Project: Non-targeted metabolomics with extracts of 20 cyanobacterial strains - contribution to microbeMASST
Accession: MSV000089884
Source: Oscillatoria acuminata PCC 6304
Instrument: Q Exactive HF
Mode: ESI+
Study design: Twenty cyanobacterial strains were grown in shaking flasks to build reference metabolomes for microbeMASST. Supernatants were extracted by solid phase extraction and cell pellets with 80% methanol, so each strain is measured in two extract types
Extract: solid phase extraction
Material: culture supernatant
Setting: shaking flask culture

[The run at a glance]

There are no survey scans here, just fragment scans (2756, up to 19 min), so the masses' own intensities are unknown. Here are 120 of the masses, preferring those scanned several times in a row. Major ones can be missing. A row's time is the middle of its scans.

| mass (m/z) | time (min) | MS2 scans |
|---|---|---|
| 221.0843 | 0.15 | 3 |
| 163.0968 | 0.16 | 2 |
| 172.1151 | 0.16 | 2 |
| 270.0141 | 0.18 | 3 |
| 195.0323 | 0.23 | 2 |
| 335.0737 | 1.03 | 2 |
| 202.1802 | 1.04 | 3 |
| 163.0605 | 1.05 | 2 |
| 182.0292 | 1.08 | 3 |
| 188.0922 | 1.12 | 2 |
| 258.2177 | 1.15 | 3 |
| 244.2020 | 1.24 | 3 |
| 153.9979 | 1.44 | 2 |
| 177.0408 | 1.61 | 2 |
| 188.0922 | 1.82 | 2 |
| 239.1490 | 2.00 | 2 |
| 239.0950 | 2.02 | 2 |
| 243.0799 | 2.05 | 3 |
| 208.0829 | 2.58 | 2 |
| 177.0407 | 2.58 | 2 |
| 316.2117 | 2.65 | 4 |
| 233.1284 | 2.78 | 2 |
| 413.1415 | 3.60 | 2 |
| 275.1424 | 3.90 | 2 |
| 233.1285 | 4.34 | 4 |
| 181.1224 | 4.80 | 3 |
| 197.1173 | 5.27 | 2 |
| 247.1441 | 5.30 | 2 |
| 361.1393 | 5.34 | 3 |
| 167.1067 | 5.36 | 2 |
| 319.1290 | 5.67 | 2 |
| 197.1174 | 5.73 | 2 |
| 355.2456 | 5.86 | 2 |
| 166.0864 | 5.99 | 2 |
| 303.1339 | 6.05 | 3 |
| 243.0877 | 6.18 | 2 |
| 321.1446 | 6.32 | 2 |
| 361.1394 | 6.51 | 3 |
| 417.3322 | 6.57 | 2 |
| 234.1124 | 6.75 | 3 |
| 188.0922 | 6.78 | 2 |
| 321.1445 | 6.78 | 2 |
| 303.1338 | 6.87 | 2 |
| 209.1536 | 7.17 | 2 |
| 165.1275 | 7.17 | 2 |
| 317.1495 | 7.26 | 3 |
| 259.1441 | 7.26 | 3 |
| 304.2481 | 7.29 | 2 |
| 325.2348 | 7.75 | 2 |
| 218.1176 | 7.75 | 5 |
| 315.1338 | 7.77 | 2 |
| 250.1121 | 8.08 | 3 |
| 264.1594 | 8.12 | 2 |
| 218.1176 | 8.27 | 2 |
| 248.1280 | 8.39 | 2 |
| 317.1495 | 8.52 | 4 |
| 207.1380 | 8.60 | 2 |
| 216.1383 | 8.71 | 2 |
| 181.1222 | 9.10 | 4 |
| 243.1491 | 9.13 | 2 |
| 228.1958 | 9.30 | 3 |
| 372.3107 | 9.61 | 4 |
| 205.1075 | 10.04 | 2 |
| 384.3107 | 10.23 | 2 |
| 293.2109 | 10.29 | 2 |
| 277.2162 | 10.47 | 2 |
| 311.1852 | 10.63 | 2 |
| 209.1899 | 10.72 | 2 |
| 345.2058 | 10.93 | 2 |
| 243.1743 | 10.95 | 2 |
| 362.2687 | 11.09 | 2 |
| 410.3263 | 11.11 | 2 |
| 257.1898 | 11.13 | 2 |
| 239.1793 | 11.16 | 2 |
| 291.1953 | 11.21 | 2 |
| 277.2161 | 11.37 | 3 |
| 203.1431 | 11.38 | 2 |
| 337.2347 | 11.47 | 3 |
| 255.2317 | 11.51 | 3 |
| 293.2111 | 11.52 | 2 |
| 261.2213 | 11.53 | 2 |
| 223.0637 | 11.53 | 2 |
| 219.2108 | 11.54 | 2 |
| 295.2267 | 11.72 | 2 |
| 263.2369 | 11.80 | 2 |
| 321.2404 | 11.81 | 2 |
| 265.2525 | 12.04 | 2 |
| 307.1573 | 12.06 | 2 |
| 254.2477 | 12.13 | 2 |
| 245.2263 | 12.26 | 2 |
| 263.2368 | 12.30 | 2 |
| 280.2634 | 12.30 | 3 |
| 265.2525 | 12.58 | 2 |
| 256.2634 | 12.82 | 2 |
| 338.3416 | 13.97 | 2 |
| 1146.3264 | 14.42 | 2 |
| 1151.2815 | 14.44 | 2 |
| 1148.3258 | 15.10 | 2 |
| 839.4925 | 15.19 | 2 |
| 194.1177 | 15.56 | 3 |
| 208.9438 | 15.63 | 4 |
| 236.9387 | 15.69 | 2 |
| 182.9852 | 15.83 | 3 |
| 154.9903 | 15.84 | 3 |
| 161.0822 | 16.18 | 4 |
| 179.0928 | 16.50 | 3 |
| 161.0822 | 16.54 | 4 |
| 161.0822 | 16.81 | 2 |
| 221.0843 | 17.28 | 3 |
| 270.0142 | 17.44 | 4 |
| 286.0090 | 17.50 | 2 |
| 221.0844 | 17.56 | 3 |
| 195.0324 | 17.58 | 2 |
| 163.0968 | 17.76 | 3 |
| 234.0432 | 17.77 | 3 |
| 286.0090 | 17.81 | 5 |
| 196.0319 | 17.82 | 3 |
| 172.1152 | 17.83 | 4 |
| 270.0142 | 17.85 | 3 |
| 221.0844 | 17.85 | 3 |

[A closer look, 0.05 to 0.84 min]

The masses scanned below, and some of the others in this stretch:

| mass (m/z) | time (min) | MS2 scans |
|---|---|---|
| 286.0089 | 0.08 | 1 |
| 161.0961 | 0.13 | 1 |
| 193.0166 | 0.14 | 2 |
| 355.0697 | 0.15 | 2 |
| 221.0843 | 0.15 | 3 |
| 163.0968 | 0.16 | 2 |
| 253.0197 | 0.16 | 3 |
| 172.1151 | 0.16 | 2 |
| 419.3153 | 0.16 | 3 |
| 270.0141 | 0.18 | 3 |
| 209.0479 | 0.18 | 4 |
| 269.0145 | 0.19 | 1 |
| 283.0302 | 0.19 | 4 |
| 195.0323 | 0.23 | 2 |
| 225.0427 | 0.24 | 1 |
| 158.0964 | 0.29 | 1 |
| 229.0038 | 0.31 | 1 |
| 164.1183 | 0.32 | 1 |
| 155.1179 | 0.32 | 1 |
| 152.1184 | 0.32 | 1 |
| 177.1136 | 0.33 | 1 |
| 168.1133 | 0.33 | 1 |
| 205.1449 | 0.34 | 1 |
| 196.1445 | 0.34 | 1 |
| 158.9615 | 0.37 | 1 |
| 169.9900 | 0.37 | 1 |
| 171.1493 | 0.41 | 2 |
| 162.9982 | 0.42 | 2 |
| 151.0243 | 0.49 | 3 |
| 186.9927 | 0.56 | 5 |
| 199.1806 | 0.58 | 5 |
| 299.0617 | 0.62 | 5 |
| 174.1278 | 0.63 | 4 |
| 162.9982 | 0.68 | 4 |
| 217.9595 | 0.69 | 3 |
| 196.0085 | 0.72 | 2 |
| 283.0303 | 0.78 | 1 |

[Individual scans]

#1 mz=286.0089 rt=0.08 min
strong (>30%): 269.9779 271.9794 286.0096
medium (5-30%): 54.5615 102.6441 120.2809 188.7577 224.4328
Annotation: Likely inorganic or metal-containing ion. This scan alone may not settle the call. Confidence 0.78.

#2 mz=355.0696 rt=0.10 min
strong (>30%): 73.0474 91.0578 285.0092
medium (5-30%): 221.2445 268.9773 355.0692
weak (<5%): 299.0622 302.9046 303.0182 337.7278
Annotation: Likely siloxane background ion. Confidence 0.95.

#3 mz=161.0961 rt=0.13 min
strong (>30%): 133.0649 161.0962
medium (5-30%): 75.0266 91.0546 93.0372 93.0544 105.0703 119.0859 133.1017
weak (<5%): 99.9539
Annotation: Composition C11H13O+; not identified further. Confidence 1.00.
Peak formulas, by exact mass:
- 91.0546 = C7H7+
- 105.0703 = C8H9+
- 119.0859 = C9H11+
- 133.0649 = C9H9O+
- 133.1017 = C10H13+
- 161.0962 = C11H13O+ (precursor)

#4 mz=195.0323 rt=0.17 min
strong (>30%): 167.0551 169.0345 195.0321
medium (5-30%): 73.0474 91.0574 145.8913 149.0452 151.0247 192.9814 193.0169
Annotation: Likely siloxane background ion. Confidence 0.95.

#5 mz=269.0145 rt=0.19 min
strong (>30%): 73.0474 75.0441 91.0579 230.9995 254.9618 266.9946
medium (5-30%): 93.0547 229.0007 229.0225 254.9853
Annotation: Unassigned.

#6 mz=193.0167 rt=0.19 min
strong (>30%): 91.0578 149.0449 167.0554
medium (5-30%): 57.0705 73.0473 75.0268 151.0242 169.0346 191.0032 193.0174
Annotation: Likely siloxane background ion. Confidence 0.95.

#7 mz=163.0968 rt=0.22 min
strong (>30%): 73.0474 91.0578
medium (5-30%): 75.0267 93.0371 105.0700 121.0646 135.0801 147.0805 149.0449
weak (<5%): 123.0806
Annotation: Not annotated.

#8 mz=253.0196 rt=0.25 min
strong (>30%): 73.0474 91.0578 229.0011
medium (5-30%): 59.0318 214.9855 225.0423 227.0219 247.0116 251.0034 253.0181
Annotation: Reads as iron adduct ion (FeC7H17O4S+). Confidence 0.92.

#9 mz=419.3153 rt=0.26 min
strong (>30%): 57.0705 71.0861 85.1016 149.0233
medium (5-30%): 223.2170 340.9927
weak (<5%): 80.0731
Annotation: The ion is best explained as C26H43O4+.
Peak formulas, by exact mass:
- 57.0705 = C4H9+
- 71.0861 = C5H11+
- 85.1016 = C6H13+
- 149.0233 = C8H5O3+

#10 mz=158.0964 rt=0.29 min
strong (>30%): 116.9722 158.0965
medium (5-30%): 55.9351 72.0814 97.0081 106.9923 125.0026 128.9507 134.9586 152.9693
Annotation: No confident match or formula.

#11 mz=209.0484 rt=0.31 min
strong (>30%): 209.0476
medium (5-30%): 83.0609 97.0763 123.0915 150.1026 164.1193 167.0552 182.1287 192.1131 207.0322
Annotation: Likely siloxane background ion. This scan alone may not settle the call. Confidence 0.93.

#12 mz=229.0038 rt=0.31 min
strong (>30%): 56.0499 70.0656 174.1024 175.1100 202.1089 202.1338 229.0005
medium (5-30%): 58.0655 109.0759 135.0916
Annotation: Likely inorganic or metal-containing ion. This scan alone may not settle the call. Confidence 0.76.

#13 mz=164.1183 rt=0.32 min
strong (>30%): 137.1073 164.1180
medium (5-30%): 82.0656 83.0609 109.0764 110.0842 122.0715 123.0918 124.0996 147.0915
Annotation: Composition C9H14N3+; not identified further. This scan alone may not settle the call. Confidence 0.93.
Peak formulas, by exact mass:
- 82.0656 = C5H8N+
- 83.0609 = C4H7N2+
- 109.0764 = C6H9N2+
- 122.0715 = C6H8N3+
- 123.0918 = C7H11N2+
- 137.1073 = C8H13N2+
- 147.0915 = C9H11N2+
- 164.1180 = C9H14N3+ (precursor)

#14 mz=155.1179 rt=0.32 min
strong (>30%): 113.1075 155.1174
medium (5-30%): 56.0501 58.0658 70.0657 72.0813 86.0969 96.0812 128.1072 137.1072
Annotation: Composition C8H15N2O+; not identified further. Confidence 0.98.
Peak formulas, by exact mass:
- 56.0501 = C3H6N+
- 58.0658 = C3H8N+
- 70.0657 = C4H8N+
- 72.0813 = C4H10N+
- 86.0969 = C5H12N+
- 96.0812 = C6H10N+
- 113.1075 = C6H13N2+
- 128.1072 = C7H14NO+
- 137.1072 = C8H13N2+
- 155.1174 = C8H15N2O+ (precursor)

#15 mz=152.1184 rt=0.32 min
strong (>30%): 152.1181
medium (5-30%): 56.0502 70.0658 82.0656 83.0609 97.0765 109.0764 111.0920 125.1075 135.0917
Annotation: Composition C8H14N3+; not identified further. Confidence 0.99.
Peak formulas, by exact mass:
- 56.0502 = C3H6N+
- 70.0658 = C4H8N+
- 82.0656 = C5H8N+
- 83.0609 = C4H7N2+
- 97.0765 = C5H9N2+
- 109.0764 = C6H9N2+
- 111.0920 = C6H11N2+
- 125.1075 = C7H13N2+
- 135.0917 = C8H11N2+
- 152.1181 = C8H14N3+ (precursor)

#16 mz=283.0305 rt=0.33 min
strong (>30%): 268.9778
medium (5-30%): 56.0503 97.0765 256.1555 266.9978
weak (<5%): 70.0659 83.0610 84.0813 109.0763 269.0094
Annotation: Likely inorganic or metal-containing ion. This scan alone may not settle the call. Confidence 0.78.

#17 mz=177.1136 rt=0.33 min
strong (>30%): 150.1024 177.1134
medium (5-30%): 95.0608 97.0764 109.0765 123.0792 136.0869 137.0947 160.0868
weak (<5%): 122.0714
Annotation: Composition C9H13N4+; not identified further. Confidence 0.96.
Peak formulas, by exact mass:
- 95.0608 = C5H7N2+
- 97.0764 = C5H9N2+
- 109.0765 = C6H9N2+
- 122.0714 = C6H8N3+
- 123.0792 = C6H9N3+•
- 136.0869 = C7H10N3+
- 137.0947 = C7H11N3+•
- 150.1024 = C8H12N3+
- 160.0868 = C9H10N3+
- 177.1134 = C9H13N4+ (precursor)

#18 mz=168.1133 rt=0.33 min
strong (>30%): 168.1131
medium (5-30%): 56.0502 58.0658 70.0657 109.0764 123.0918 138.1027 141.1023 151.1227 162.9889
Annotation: Tentative composition C8H14N3O+. Confidence 0.64.
Peak formulas, by exact mass:
- 56.0502 = C3H6N+
- 58.0658 = C3H8N+
- 70.0657 = C4H8N+
- 109.0764 = C6H9N2+
- 123.0918 = C7H11N2+
- 138.1027 = C7H12N3+
- 141.1023 = C7H13N2O+
- 168.1131 = C8H14N3O+ (precursor)

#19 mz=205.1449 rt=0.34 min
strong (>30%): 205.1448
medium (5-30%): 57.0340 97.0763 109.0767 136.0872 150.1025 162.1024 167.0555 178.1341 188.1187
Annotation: Tentative composition C11H17N4+. Another ion of the same compound would help confirm this. Confidence 0.52.
Peak formulas, by exact mass:
- 97.0763 = C5H9N2+
- 109.0767 = C6H9N2+
- 136.0872 = C7H10N3+
- 150.1025 = C8H12N3+
- 162.1024 = C9H12N3+
- 178.1341 = C10H16N3+
- 188.1187 = C11H14N3+
- 205.1448 = C11H17N4+ (precursor)

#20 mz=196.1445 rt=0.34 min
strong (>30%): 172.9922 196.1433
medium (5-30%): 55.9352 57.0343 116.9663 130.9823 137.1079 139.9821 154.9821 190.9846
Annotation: By mass alone: 137.1079 C8H13N2+.

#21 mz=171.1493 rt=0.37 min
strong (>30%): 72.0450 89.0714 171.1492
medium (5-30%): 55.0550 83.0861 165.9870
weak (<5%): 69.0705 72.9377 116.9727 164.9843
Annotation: Likely formula C9H18N2O ([M+H]+, ion C9H19N2O+). Confidence 0.89.
Peak formulas, by exact mass:
- 55.0550 = C4H7+
- 69.0705 = C5H9+
- 72.0450 = C3H6NO+
- 83.0861 = C6H11+
- 89.0714 = C3H9N2O+
- 171.1492 = C9H19N2O+ (precursor)
Chance of each structure for C9H18N2O [M+H]+:
- 3-Cyclohexyl-1,1-dimethylurea, CN(C)C(=O)NC1CCCCC1: 28%
- something else: 72%

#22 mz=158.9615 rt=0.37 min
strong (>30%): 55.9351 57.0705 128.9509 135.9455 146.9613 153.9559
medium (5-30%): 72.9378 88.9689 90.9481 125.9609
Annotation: Likely salt cluster ion. Confidence 0.80.

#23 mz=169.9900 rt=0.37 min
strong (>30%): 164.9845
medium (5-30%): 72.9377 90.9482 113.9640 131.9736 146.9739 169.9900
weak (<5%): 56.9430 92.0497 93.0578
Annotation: Likely inorganic or metal-containing ion. Confidence 0.80.

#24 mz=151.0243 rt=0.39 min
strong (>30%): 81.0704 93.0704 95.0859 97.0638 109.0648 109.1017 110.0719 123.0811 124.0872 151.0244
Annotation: No confident match or formula.

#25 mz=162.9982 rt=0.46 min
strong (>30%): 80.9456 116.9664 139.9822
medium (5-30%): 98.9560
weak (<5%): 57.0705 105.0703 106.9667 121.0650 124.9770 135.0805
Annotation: Likely inorganic or metal-containing ion. Confidence 0.80.

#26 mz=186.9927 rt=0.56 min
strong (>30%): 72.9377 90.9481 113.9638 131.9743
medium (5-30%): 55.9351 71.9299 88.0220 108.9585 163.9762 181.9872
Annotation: Likely inorganic or metal-containing ion. Confidence 0.80.

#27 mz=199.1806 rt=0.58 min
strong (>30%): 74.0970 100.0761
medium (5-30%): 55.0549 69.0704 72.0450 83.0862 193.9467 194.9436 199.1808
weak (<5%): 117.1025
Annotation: Likely formula C11H22N2O ([M+H]+, ion C11H23N2O+). Confidence 0.94. Class: Organic carbonic acids and derivatives.
Peak formulas, by exact mass:
- 55.0549 = C4H7+
- 69.0704 = C5H9+
- 72.0450 = C3H6NO+
- 74.0970 = C4H12N+
- 83.0862 = C6H11+
- 100.0761 = C5H10NO+
- 199.1808 = C11H23N2O+ (precursor)
Chance of each structure for C11H22N2O [M+H]+:
- 3-cyclohexyl-1,1-diethylurea, CCN(CC)C(=O)NC1CCCCC1: 20%
- something else: 80%

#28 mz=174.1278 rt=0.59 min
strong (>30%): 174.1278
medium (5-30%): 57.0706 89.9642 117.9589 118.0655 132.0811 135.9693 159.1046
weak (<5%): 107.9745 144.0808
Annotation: Tentatively 2,2,4-Trimethyl-1,2-dihydroquinoline, CC1=CC(C)(C)Nc2ccccc21 (C12H15N, [M+H]+). Confidence 0.61.
Peak formulas, by exact mass:
- 57.0706 = C4H9+
- 118.0655 = C8H8N+
- 132.0811 = C9H10N+
- 144.0808 = C10H10N+
- 159.1046 = C11H13N+•
- 174.1278 = C12H16N+ (precursor)
Chance of each structure for C12H15N [M+H]+:
- 2,2,4-Trimethyl-1,2-dihydroquinoline, CC1=CC(C)(C)Nc2ccccc21: 61%
- 3-tert-butyl-1H-indole, CC(C)(C)c1c[nH]c2ccccc12: 6%
- 2-tert-butyl-3H-indole, CC(C)(C)C1=Nc2ccccc2C1: 4%
- something else: 29%

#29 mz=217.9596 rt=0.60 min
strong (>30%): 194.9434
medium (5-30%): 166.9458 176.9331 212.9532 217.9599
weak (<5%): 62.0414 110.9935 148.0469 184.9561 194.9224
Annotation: Likely inorganic or metal-containing ion. Confidence 0.80.

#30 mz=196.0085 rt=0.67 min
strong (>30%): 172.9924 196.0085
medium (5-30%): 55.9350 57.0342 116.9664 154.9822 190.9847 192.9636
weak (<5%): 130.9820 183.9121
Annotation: Likely inorganic or metal-containing ion. Confidence 0.80.

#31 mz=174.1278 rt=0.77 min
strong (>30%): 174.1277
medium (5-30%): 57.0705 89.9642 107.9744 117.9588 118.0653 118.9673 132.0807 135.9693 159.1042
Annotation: Composition C12H16N+; not identified further.

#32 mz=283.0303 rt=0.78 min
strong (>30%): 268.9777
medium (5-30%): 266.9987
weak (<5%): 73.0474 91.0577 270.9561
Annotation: Likely inorganic or metal-containing ion. Confidence 0.80.

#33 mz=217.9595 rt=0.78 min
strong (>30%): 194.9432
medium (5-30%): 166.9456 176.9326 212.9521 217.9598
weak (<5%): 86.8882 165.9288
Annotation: Likely inorganic or metal-containing ion. Confidence 0.80.

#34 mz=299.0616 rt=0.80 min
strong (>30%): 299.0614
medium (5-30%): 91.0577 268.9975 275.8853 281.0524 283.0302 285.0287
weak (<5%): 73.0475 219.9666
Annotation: Likely metal adduct ion. Confidence 0.52.

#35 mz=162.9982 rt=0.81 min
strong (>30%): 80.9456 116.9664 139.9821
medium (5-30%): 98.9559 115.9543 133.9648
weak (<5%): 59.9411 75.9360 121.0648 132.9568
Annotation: Likely inorganic or metal-containing ion. Confidence 0.80.

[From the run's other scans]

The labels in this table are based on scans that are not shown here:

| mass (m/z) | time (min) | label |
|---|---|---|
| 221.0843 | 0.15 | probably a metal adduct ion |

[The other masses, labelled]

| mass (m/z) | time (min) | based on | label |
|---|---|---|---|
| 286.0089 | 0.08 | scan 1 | probably an inorganic or metal-containing ion |
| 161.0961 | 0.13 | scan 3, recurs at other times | C11H13O+ (perhaps background, or a peak's tail) |
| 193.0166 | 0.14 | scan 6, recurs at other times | probably a siloxane background ion (perhaps background, or a peak's tail) |
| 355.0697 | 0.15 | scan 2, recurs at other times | probably a siloxane background ion (perhaps background, or a peak's tail) |
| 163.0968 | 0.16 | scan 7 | not assigned |
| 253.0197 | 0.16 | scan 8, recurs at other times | probably an iron adduct ion (perhaps background, or a peak's tail) |
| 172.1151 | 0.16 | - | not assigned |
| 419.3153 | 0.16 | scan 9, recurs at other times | C26H43O4+ (perhaps background, or a peak's tail) |
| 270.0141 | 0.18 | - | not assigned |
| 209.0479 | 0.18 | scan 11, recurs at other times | probably a siloxane background ion (perhaps background, or a peak's tail) |
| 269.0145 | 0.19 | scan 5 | not assigned |
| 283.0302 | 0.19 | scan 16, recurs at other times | probably an inorganic or metal-containing ion (perhaps background, or a peak's tail) |
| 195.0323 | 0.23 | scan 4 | probably a siloxane background ion |
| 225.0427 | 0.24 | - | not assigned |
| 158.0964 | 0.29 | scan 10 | not assigned |
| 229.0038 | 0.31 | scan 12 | probably an inorganic or metal-containing ion |
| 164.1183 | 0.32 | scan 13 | probably C9H14N3+ |
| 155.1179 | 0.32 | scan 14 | C8H15N2O+ |
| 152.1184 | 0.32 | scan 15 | C8H14N3+ |
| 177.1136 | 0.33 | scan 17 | C9H13N4+ |
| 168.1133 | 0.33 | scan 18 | tentatively C8H14N3O+ |
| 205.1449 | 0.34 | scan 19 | tentatively C11H17N4+ |
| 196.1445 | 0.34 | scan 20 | not assigned |
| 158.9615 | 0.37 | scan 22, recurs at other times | probably a salt cluster ion (perhaps background, or a peak's tail) |
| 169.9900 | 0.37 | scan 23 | probably an inorganic or metal-containing ion |
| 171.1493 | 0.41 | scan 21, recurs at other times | probably C9H18N2O [M+H]+ (perhaps background, or a peak's tail) |
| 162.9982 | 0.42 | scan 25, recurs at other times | probably an inorganic or metal-containing ion (perhaps background, or a peak's tail) |
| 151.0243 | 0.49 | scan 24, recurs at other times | not assigned (perhaps background, or a peak's tail) |
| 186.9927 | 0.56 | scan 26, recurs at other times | probably an inorganic or metal-containing ion (perhaps background, or a peak's tail) |
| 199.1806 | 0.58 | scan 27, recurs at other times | probably C11H22N2O [M+H]+ (perhaps background, or a peak's tail) |
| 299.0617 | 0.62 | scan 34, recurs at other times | probably a metal adduct ion (perhaps background, or a peak's tail) |
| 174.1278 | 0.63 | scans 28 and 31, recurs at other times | tentatively 2,2,4-Trimethyl-1,2-dihydroquinoline, C12H15N [M+H]+, usually a lab contaminant (perhaps background, or a peak's tail) |
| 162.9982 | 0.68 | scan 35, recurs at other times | probably an inorganic or metal-containing ion (perhaps background, or a peak's tail) |
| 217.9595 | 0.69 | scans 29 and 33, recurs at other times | probably an inorganic or metal-containing ion (perhaps background, or a peak's tail) |
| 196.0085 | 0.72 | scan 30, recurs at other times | probably an inorganic or metal-containing ion (perhaps background, or a peak's tail) |
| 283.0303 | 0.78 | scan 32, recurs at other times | probably an inorganic or metal-containing ion (perhaps background, or a peak's tail) |